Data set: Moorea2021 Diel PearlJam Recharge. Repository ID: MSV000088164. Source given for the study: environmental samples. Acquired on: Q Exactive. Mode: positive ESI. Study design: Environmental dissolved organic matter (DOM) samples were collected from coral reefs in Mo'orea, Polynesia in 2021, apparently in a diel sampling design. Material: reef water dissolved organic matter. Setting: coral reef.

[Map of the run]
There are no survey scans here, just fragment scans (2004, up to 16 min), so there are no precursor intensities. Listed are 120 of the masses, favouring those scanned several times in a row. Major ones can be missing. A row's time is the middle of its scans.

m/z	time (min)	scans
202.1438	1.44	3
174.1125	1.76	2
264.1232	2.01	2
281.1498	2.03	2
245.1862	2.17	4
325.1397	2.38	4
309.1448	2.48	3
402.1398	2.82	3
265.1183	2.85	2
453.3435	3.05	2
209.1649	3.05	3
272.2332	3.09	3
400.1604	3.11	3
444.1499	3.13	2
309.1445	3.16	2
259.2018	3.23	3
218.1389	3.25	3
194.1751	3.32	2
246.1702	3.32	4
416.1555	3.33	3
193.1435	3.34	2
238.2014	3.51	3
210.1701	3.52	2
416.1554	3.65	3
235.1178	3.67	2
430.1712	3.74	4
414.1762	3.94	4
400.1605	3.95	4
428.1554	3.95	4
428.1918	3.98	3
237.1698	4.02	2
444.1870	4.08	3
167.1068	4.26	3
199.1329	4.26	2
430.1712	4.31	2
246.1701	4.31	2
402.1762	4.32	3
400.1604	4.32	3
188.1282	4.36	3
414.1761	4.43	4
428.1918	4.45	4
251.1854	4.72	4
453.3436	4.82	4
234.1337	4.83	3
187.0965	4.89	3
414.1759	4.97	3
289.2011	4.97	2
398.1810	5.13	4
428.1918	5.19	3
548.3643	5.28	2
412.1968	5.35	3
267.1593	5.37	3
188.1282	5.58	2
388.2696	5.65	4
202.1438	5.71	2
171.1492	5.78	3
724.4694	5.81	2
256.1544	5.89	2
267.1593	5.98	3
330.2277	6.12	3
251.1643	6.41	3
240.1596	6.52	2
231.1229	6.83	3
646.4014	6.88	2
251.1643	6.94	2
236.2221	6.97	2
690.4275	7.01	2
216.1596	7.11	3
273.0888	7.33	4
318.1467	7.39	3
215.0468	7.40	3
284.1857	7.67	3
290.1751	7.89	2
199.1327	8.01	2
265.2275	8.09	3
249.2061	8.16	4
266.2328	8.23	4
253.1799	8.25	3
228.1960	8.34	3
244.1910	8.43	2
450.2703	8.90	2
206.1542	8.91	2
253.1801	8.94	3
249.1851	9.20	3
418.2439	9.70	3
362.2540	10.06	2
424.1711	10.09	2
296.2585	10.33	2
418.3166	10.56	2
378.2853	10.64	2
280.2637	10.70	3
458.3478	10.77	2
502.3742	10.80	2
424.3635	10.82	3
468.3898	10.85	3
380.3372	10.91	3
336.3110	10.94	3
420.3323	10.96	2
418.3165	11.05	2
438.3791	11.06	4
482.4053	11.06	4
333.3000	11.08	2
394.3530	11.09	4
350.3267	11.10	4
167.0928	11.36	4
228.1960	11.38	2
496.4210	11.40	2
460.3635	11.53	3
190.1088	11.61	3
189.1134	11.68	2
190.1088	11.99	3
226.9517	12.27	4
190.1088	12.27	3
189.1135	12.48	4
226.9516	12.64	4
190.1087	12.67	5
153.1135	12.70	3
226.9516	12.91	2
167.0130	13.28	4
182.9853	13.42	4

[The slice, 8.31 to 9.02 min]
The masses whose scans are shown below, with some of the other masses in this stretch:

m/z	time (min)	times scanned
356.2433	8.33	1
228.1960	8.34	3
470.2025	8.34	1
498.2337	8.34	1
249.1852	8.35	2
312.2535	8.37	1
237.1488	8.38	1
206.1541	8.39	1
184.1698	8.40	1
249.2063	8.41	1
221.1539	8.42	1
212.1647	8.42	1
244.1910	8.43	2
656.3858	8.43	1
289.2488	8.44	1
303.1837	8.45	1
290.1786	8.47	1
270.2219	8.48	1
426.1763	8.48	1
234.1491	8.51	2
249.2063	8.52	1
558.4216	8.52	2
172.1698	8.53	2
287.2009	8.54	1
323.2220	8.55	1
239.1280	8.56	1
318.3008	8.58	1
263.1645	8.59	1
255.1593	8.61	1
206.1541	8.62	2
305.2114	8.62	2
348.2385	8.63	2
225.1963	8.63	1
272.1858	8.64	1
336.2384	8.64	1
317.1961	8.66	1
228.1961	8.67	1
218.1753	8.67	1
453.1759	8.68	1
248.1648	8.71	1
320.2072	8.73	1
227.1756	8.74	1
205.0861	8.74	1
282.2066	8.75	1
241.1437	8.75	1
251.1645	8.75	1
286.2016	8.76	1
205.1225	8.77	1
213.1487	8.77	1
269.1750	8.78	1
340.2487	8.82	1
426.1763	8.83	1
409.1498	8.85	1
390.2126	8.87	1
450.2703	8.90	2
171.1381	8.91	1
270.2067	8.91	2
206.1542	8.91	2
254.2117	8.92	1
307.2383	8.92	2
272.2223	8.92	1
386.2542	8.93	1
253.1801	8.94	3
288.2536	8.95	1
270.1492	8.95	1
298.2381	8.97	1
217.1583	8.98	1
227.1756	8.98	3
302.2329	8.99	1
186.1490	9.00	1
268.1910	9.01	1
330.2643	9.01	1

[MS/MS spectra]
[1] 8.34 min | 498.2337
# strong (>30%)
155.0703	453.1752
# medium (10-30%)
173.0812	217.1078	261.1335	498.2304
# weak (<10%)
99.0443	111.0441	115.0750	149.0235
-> Best ion formula, uncertain: C24H36NO10+. This scan alone may not settle the call. Confidence 0.74.
Peak formulas, by exact mass: m/z 498.2304 C24H36NO10+ precursor; m/z 453.1752 C22H29O10+ loss of C2H7N; m/z 261.1335 C12H21O6+; m/z 217.1078 C10H17O5+; m/z 173.0812 C8H13O4+; m/z 155.0703 C8H11O3+; m/z 149.0235 C8H5O3+; m/z 115.0750 C6H11O2+; m/z 111.0441 C6H7O2+; m/z 99.0443 C5H7O2+

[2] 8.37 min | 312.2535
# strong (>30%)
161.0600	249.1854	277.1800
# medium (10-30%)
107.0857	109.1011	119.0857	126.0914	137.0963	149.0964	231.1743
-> Best ion formula, uncertain: C18H34NO3+. Confidence 0.76.
Peak formulas, by exact mass: m/z 249.1854 C16H25O2+; m/z 231.1743 C16H23O+; m/z 149.0964 C10H13O+; m/z 137.0963 C9H13O+; m/z 119.0857 C9H11+; m/z 109.1011 C8H13+; m/z 107.0857 C8H11+

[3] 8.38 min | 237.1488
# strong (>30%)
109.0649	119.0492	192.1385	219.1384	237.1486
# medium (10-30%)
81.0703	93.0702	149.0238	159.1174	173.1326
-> Likely formula C14H20O3 ([M+H]+, ion C14H21O3+). Confidence 0.72.
Peak formulas, by exact mass: m/z 237.1486 C14H21O3+ precursor; m/z 219.1384 C14H19O2+ loss of H2O; m/z 173.1326 C13H17+ loss of CH2O2 + H2O; m/z 159.1174 C12H15+ loss of C2H6O3; m/z 119.0492 C8H7O+; m/z 109.0649 C7H9O+; m/z 93.0702 C7H9+; m/z 81.0703 C6H9+

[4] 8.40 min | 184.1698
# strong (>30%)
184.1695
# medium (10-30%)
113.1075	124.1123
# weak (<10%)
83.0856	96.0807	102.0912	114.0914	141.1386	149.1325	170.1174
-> The ion is C11H22NO+. Confidence 0.98.
Peak formulas, by exact mass: m/z 184.1695 C11H22NO+ precursor; m/z 149.1325 C11H17+ loss of H2O + NH3; m/z 124.1123 C8H14N+ loss of C3H8O; m/z 114.0914 C6H12NO+ loss of C5H10; m/z 102.0912 C5H12NO+ loss of C6H10; m/z 96.0807 C6H10N+ loss of C5H12O; m/z 83.0856 C6H11+

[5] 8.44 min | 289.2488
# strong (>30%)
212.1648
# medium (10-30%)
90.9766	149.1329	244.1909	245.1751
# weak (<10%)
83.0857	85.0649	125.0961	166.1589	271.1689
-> Best ion formula, uncertain: C15H33N2O3+. Confidence 0.76.
Peak formulas, by exact mass: m/z 244.1909 C13H26NO3+ loss of C2H7N; m/z 212.1648 C12H22NO2+; m/z 149.1329 C11H17+; m/z 125.0961 C8H13O+; m/z 85.0649 C5H9O+; m/z 83.0857 C6H11+

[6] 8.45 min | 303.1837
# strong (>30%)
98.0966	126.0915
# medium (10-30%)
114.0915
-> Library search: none. No formula scored well. Fragments with one fitting formula: 126.0915 C7H12NO+, 114.0915 C6H12NO+, 98.0966 C6H12N+.

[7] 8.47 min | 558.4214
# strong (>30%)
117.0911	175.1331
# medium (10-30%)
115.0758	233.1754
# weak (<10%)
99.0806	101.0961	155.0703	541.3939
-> [M+NH4]+ of C27H56O10; best candidate, uncertain: PPG (9), CC(O)COC(C)COC(C)COC(C)COC(C)COC(C)COC(C)COC(C)COC(C)CO. Confidence 0.67. Class: Organooxygen compounds.
Candidates for C27H56O10 [M+NH4]+, with the chance of each: PPG (9), CC(O)COC(C)COC(C)COC(C)COC(C)COC(C)COC(C)COC(C)COC(C)CO: 67%; other: 33%
Peak formulas, by exact mass: m/z 541.3939 C27H57O10+ loss of NH3; m/z 233.1754 C12H25O4+; m/z 175.1331 C9H19O3+; m/z 155.0703 C8H11O3+; m/z 117.0911 C6H13O2+; m/z 115.0758 C6H11O2+; m/z 101.0961 C6H13O+; m/z 99.0806 C6H11O+

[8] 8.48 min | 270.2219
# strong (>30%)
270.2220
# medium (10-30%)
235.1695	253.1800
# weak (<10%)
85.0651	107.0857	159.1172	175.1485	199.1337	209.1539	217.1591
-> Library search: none. No formula scored well. Fragments with one fitting formula: 159.1172 C12H15+, 107.0857 C8H11+.

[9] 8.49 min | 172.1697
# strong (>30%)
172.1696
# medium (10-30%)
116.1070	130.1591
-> Likely formula C10H21NO ([M+H]+, ion C10H22NO+). Confidence 0.99. Class: Carboxylic acids and derivatives.
Candidates for C10H21NO [M+H]+, with the chance of each: N,N-Dibutylacetamide, CCCCN(CCCC)C(C)=O: 39%; other: 61%
Peak formulas, by exact mass: m/z 172.1696 C10H22NO+ precursor; m/z 130.1591 C8H20N+ loss of C2H2O; m/z 116.1070 C6H14NO+ loss of C4H8

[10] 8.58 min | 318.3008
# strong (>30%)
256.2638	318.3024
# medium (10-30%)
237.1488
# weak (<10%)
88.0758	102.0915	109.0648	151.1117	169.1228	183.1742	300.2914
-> The ion is C18H40NO3+. Confidence 0.98.
Peak formulas, by exact mass: m/z 318.3024 C18H40NO3+ precursor; m/z 256.2638 C16H34NO+ loss of C2H6O2; m/z 169.1228 C10H17O2+; m/z 151.1117 C10H15O+; m/z 109.0648 C7H9O+

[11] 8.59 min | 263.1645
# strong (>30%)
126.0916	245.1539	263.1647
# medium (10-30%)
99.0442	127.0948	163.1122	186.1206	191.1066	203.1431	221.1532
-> The ion is C16H23O3+. Confidence 1.00.
Peak formulas, by exact mass: m/z 263.1647 C16H23O3+ precursor; m/z 245.1539 C16H21O2+ loss of H2O; m/z 221.1532 C14H21O2+ loss of C2H2O; m/z 203.1431 C14H19O+ loss of C2H4O2; m/z 191.1066 C12H15O2+ loss of C4H8O; m/z 163.1122 C11H15O+; m/z 99.0442 C5H7O2+

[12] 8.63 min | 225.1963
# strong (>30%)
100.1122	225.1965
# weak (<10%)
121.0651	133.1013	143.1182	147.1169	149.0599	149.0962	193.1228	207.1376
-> [M+H]+ of C13H24N2O; a weak lead is Dicyclohexylurea, O=C(NC1CCCCC1)NC1CCCCC1 or something close to it. Confidence 0.66.
Candidates for C13H24N2O [M+H]+, with the chance of each: Dicyclohexylurea, O=C(NC1CCCCC1)NC1CCCCC1: 18%; other: 82%
Peak formulas, by exact mass: m/z 225.1965 C13H25N2O+ precursor; m/z 147.1169 C11H15+; m/z 143.1182 C7H15N2O+ loss of C6H10; m/z 133.1013 C10H13+; m/z 121.0651 C8H9O+; m/z 100.1122 C6H14N+

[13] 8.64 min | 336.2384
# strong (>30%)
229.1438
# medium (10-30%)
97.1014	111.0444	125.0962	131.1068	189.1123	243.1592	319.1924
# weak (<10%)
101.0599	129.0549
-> Likely formula C16H30O6 ([M+NH4]+, ion C16H34NO6+). Some main peaks are unassigned, so the spectrum may be mixed.

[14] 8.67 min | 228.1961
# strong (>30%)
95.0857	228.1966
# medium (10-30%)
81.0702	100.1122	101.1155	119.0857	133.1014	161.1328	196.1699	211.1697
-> The ion is C13H26NO2+. Confidence 1.00.
Peak formulas, by exact mass: m/z 228.1966 C13H26NO2+ precursor; m/z 211.1697 C13H23O2+ loss of NH3; m/z 196.1699 C12H22NO+ loss of CH4O; m/z 161.1328 C12H17+; m/z 133.1014 C10H13+; m/z 119.0857 C9H11+; m/z 100.1122 C6H14N+; m/z 95.0857 C7H11+; m/z 81.0702 C6H9+

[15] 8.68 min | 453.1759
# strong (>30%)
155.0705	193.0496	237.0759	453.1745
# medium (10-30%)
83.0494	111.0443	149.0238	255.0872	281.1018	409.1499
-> Best ion formula, uncertain: C22H29O10+. Confidence 0.81. Class: Carboxylic acids and derivatives.
Peak formulas, by exact mass: m/z 453.1745 C22H29O10+ precursor; m/z 409.1499 C20H25O9+ loss of C2H4O; m/z 281.1018 C14H17O6+; m/z 255.0872 C12H15O6+; m/z 237.0759 C12H13O5+; m/z 193.0496 C10H9O4+; m/z 155.0705 C8H11O3+; m/z 149.0238 C8H5O3+; m/z 111.0443 C6H7O2+; m/z 83.0494 C5H7O+

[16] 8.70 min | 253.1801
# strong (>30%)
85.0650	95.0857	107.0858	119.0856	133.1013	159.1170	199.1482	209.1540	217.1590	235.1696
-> Likely formula C15H24O3 ([M+H]+, ion C15H25O3+). Confidence 0.87.
Peak formulas, by exact mass: m/z 235.1696 C15H23O2+ loss of H2O; m/z 217.1590 C15H21O+ loss of 2 H2O; m/z 209.1540 C13H21O2+ loss of C2H4O; m/z 199.1482 C15H19+ loss of 3 H2O; m/z 159.1170 C12H15+; m/z 133.1013 C10H13+; m/z 119.0856 C9H11+; m/z 107.0858 C8H11+; m/z 95.0857 C7H11+; m/z 85.0650 C5H9O+

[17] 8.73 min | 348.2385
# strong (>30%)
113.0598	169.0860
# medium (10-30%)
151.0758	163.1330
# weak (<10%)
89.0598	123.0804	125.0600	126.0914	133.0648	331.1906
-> Best ion formula, uncertain: C17H34NO6+. Confidence 0.51.
Peak formulas, by exact mass: m/z 169.0860 C9H13O3+; m/z 163.1330 C8H19O3+; m/z 151.0758 C9H11O2+; m/z 133.0648 C9H9O+; m/z 125.0600 C7H9O2+; m/z 123.0804 C8H11O+; m/z 113.0598 C6H9O2+; m/z 89.0598 C4H9O2+

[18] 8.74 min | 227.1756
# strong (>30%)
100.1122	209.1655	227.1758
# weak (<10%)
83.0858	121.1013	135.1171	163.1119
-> The ion is C12H23N2O2+. Confidence 1.00.
Peak formulas, by exact mass: m/z 227.1758 C12H23N2O2+ precursor; m/z 209.1655 C12H21N2O+ loss of H2O; m/z 163.1119 C11H15O+; m/z 135.1171 C10H15+ loss of C2H8N2O2; m/z 121.1013 C9H13+; m/z 100.1122 C6H14N+; m/z 83.0858 C6H11+

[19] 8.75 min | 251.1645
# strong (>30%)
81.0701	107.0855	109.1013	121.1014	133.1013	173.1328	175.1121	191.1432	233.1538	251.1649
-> Likely formula C15H22O3 ([M+H]+, ion C15H23O3+). Confidence 0.86.
Peak formulas, by exact mass: m/z 251.1649 C15H23O3+ precursor; m/z 233.1538 C15H21O2+ loss of H2O; m/z 191.1432 C13H19O+ loss of C2H4O2; m/z 175.1121 C12H15O+ loss of C3H8O2; m/z 173.1328 C13H17+ loss of C2H6O3; m/z 133.1013 C10H13+; m/z 121.1014 C9H13+; m/z 109.1013 C8H13+; m/z 107.0855 C8H11+; m/z 81.0701 C6H9+

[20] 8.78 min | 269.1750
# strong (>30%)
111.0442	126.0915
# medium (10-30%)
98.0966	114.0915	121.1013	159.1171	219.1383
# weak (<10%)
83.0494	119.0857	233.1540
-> Likely formula C15H24O4 ([M+H]+, ion C15H25O4+). Confidence 0.72.
Peak formulas, by exact mass: m/z 233.1540 C15H21O2+ loss of 2 H2O; m/z 219.1383 C14H19O2+; m/z 159.1171 C12H15+; m/z 121.1013 C9H13+; m/z 119.0857 C9H11+; m/z 111.0442 C6H7O2+; m/z 83.0494 C5H7O+

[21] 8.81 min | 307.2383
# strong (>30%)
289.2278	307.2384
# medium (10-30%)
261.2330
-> Likely formula C18H30N2O2 ([M+H]+, ion C18H31N2O2+). Confidence 0.80.
Peak formulas, by exact mass: m/z 307.2384 C18H31N2O2+ precursor; m/z 289.2278 C18H29N2O+ loss of H2O; m/z 261.2330 C17H29N2+ loss of CH2O2

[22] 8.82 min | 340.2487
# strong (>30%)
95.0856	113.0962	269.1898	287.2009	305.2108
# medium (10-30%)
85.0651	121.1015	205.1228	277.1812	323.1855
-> Likely formula C19H30O4 ([M+NH4]+, ion C19H34NO4+). Confidence 0.96.
Peak formulas, by exact mass: m/z 305.2108 C19H29O3+ loss of H2O + NH3; m/z 287.2009 C19H27O2+ loss of 2 H2O + NH3; m/z 269.1898 C19H25O+; m/z 121.1015 C9H13+; m/z 113.0962 C7H13O+; m/z 95.0856 C7H11+; m/z 85.0651 C5H9O+

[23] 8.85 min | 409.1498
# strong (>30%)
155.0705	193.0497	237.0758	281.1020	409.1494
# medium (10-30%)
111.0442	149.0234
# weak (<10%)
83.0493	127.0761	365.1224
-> [M+H]+ of C20H24O9; a weak lead is O=C1CCCCC(=O)OCCOC(=O)c2ccccc2C(=O)OCCOCCO1 or something close to it. Confidence 0.51. Class: Carboxylic acids and derivatives.
Candidates for C20H24O9 [M+H]+, with the chance of each: O=C1CCCCC(=O)OCCOC(=O)c2ccccc2C(=O)OCCOCCO1: 13%; O=C1CCCCC(=O)OCCOC(=O)c2cccc(c2)C(=O)OCCOCCO1: 11%; other: 76%
Peak formulas, by exact mass: m/z 409.1494 C20H25O9+ precursor; m/z 365.1224 C18H21O8+ loss of C2H4O; m/z 281.1020 C14H17O6+; m/z 237.0758 C12H13O5+; m/z 193.0497 C10H9O4+; m/z 155.0705 C8H11O3+; m/z 149.0234 C8H5O3+; m/z 127.0761 C7H11O2+; m/z 111.0442 C6H7O2+; m/z 83.0493 C5H7O+

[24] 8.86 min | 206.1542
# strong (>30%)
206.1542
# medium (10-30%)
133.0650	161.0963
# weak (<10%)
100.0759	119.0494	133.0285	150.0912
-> Likely formula C13H19NO ([M+H]+, ion C13H20NO+). Confidence 0.98.
Peak formulas, by exact mass: m/z 206.1542 C13H20NO+ precursor; m/z 161.0963 C11H13O+ loss of C2H7N; m/z 150.0912 C9H12NO+ loss of C4H8; m/z 133.0650 C9H9O+ loss of C4H11N; m/z 119.0494 C8H7O+ loss of C5H13N; m/z 100.0759 C5H10NO+

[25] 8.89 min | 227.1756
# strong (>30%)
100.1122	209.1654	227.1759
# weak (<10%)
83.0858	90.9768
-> The ion is C12H23N2O2+. Confidence 1.00.
Peak formulas, by exact mass: m/z 227.1759 C12H23N2O2+ precursor; m/z 209.1654 C12H21N2O+ loss of H2O; m/z 100.1122 C6H14N+; m/z 83.0858 C6H11+

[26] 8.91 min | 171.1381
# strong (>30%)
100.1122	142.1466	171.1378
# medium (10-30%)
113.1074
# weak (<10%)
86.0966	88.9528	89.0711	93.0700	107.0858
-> Likely formula C10H18O2 ([M+H]+, ion C10H19O2+). Some main peaks are unassigned, so the spectrum may be mixed.

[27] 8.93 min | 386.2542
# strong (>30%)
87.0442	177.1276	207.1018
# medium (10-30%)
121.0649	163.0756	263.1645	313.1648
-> [M+NH4]+ of C20H32O6, probably Cc1cc(CCC(=O)OCCOCCOCCO)cc(C(C)(C)C)c1O. Confidence 0.80. Class: Benzene and substituted derivatives.
Candidates for C20H32O6 [M+NH4]+, with the chance of each: Cc1cc(CCC(=O)OCCOCCOCCO)cc(C(C)(C)C)c1O: 80%; other: 20%
Peak formulas, by exact mass: m/z 313.1648 C16H25O6+ (piece *c1cc(CCC(=O)OCCOCCOCCO)cc(C)c1O); m/z 207.1018 C12H15O3+; m/z 177.1276 C12H17O+ (piece *Cc1cc(C)c(O)c(C(C)(C)C)c1); m/z 163.0756 C10H11O2+; m/z 121.0649 C8H9O+; m/z 87.0442 C4H7O2+

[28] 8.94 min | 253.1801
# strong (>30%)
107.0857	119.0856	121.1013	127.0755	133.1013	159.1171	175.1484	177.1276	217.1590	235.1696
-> The ion is C15H25O3+. Confidence 1.00.
Peak formulas, by exact mass: m/z 235.1696 C15H23O2+ loss of H2O; m/z 217.1590 C15H21O+ loss of 2 H2O; m/z 177.1276 C12H17O+ loss of C3H8O2; m/z 175.1484 C13H19+ loss of C2H6O3; m/z 159.1171 C12H15+; m/z 133.1013 C10H13+; m/z 127.0755 C7H11O2+; m/z 121.1013 C9H13+; m/z 119.0856 C9H11+; m/z 107.0857 C8H11+

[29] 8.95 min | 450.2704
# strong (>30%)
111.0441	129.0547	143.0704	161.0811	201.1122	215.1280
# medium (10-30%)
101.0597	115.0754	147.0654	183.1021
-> Likely formula C21H36O9 ([M+NH4]+, ion C21H40NO9+). Confidence 0.97.
Peak formulas, by exact mass: m/z 215.1280 C11H19O4+; m/z 201.1122 C10H17O4+; m/z 183.1021 C10H15O3+; m/z 161.0811 C7H13O4+; m/z 147.0654 C6H11O4+; m/z 143.0704 C7H11O3+; m/z 129.0547 C6H9O3+; m/z 115.0754 C6H11O2+; m/z 111.0441 C6H7O2+; m/z 101.0597 C5H9O2+

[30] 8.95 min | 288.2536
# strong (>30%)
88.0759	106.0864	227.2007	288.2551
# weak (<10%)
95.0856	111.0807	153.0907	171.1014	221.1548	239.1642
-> Likely formula C16H33NO3 ([M+H]+, ion C16H34NO3+). Confidence 0.97.
Peak formulas, by exact mass: m/z 288.2551 C16H34NO3+ precursor; m/z 227.2007 C14H27O2+ loss of C2H7NO; m/z 153.0907 C9H13O2+; m/z 111.0807 C7H11O+; m/z 106.0864 C4H12NO2+; m/z 95.0856 C7H11+; m/z 88.0759 C4H10NO+

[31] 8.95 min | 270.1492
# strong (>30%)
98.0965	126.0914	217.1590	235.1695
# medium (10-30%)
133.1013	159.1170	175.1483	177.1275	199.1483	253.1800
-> Best ion formula, uncertain: C17H20NO2+. This ion alone may not settle the call.

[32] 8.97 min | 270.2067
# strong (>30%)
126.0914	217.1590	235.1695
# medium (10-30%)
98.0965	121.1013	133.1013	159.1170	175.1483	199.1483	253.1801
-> This mass peaks at the same time as that of scan 16, and together they fit one molecule, C15H24O3, as [M+H]+ there and [M+NH4]+ here. So this ion is probably C15H28NO3+.
Peak formulas, by exact mass: m/z 253.1801 C15H25O3+ loss of NH3; m/z 235.1695 C15H23O2+ loss of H2O + NH3; m/z 217.1590 C15H21O+ loss of 2 H2O + NH3; m/z 199.1483 C15H19+; m/z 175.1483 C13H19+; m/z 159.1170 C12H15+; m/z 133.1013 C10H13+; m/z 126.0914 C7H12NO+; m/z 121.1013 C9H13+; m/z 98.0965 C6H12N+

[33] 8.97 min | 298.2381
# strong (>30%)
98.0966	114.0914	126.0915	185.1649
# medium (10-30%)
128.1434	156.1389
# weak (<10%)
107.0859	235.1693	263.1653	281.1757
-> Best ion formula, uncertain: C17H32NO3+. Confidence 0.78.
Peak formulas, by exact mass: m/z 235.1693 C15H23O2+; m/z 156.1389 C9H18NO+; m/z 128.1434 C8H18N+; m/z 126.0915 C7H12NO+; m/z 114.0914 C6H12NO+; m/z 107.0859 C8H11+; m/z 98.0966 C6H12N+

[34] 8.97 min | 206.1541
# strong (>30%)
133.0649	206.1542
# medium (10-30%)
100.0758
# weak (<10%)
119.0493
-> Likely formula C13H19NO ([M+H]+, ion C13H20NO+). Confidence 0.99.
Peak formulas, by exact mass: m/z 206.1542 C13H20NO+ precursor; m/z 133.0649 C9H9O+ loss of C4H11N; m/z 119.0493 C8H7O+ loss of C5H13N; m/z 100.0758 C5H10NO+

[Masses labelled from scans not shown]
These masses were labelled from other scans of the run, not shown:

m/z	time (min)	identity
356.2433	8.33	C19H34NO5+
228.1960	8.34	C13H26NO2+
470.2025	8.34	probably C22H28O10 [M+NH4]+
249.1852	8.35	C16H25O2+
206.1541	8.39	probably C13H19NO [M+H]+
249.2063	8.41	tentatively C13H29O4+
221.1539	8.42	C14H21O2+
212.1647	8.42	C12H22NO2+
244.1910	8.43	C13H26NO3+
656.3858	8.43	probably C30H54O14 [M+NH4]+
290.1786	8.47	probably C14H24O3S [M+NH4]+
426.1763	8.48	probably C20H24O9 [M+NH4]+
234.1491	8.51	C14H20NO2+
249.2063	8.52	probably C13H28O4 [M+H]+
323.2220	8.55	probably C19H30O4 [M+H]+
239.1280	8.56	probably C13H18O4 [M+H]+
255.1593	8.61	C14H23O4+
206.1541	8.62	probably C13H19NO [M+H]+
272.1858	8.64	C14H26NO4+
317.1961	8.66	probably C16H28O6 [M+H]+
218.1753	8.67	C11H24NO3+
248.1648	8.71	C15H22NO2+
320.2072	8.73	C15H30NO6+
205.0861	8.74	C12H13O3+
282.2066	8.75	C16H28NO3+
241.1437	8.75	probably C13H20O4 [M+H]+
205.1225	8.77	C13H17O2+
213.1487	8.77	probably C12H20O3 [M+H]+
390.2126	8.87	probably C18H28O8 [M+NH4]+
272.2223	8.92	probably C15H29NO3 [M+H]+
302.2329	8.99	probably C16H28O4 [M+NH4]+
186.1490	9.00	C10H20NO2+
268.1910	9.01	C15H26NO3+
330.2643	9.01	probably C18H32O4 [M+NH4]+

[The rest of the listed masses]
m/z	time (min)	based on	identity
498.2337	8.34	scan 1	tentatively C24H36NO10+
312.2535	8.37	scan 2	tentatively C18H34NO3+
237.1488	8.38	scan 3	probably C14H20O3 [M+H]+
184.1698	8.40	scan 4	C11H22NO+
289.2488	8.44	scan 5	tentatively C15H33N2O3+
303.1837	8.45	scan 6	unassigned
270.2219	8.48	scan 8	unassigned
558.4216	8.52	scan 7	tentatively PPG (9), C27H56O10 [M+NH4]+, usually a lab contaminant
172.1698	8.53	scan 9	probably C10H21NO [M+H]+
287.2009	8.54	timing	probably [M+H-2H2O]+ of the molecule that gives 323.2220 (C19H30O4)
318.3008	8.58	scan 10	C18H40NO3+
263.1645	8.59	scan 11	C16H23O3+
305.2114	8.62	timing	probably [M+H-H2O]+ of the molecule that gives 323.2220 (C19H30O4)
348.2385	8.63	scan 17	tentatively C17H34NO6+
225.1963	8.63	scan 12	tentatively Dicyclohexylurea or an isomer, C13H24N2O [M+H]+, usually a lab contaminant
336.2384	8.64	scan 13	probably C16H30O6 [M+NH4]+ (the spectrum may be mixed)
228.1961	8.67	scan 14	C13H26NO2+
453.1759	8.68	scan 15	tentatively C22H29O10+
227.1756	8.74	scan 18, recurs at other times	C12H23N2O2+ (perhaps background, or a peak's tail)
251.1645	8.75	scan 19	probably C15H22O3 [M+H]+
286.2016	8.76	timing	probably [M+NH4]+ of the molecule that gives 269.1750 (C15H24O4)
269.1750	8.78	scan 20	probably C15H24O4 [M+H]+
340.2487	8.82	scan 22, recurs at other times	probably C19H30O4 [M+NH4]+ (perhaps background, or a peak's tail)
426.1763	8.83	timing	probably [M+NH4]+ of the molecule that gives 409.1498 (tentatively O=C1CCCCC(=O)OCCOC(=O)c2ccccc2C(=O)OCCOCCO1 or an isomer), usually a lab contaminant
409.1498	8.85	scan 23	tentatively O=C1CCCCC(=O)OCCOC(=O)c2ccccc2C(=O)OCCOCCO1 or an isomer, C20H24O9 [M+H]+, usually a lab contaminant
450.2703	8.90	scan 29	probably C21H36O9 [M+NH4]+
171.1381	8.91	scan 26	probably C10H18O2 [M+H]+ (the spectrum may be mixed)
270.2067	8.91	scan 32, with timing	probably [M+NH4]+ of the molecule that gives 253.1801 (C15H24O3)
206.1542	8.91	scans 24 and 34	probably C13H19NO [M+H]+
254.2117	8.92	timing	probably [M+H-H2O]+ of the molecule that gives 272.2223 (C15H29NO3)
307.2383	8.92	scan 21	probably C18H30N2O2 [M+H]+
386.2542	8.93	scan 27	likely Cc1cc(CCC(=O)OCCOCCOCCO)cc(C(C)(C)C)c1O, C20H32O6 [M+NH4]+, usually a lab contaminant
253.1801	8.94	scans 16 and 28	probably C15H24O3 [M+H]+
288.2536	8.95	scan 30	probably C16H33NO3 [M+H]+
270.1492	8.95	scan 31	tentatively C17H20NO2+
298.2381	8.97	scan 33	tentatively C17H32NO3+
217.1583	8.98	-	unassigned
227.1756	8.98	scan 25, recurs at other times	C12H23N2O2+ (perhaps background, or a peak's tail)

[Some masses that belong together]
- At 8.55 min, 3 masses probably come from one molecule, C19H30O4: 323.2220 [M+H]+, 305.2114 [M+H-H2O]+ and 287.2009 [M+H-2H2O]+.
- At 8.78 min, 2 masses probably come from one molecule, C15H24O4: 269.1750 [M+H]+ and 286.2016 [M+NH4]+.
- At 8.85 min, 2 masses probably come from one molecule, tentatively O=C1CCCCC(=O)OCCOC(=O)c2ccccc2C(=O)OCCOCCO1 or an isomer (C20H24O9), usually a lab contaminant: 409.1498 [M+H]+ and 426.1763 [M+NH4]+.
- At 8.92 min, 2 masses probably come from one molecule, C15H29NO3: 272.2223 [M+H]+ and 254.2117 [M+H-H2O]+.
- At 8.94 min, 2 masses probably come from one molecule, C15H24O3: 253.1801 [M+H]+ and 270.2067 [M+NH4]+.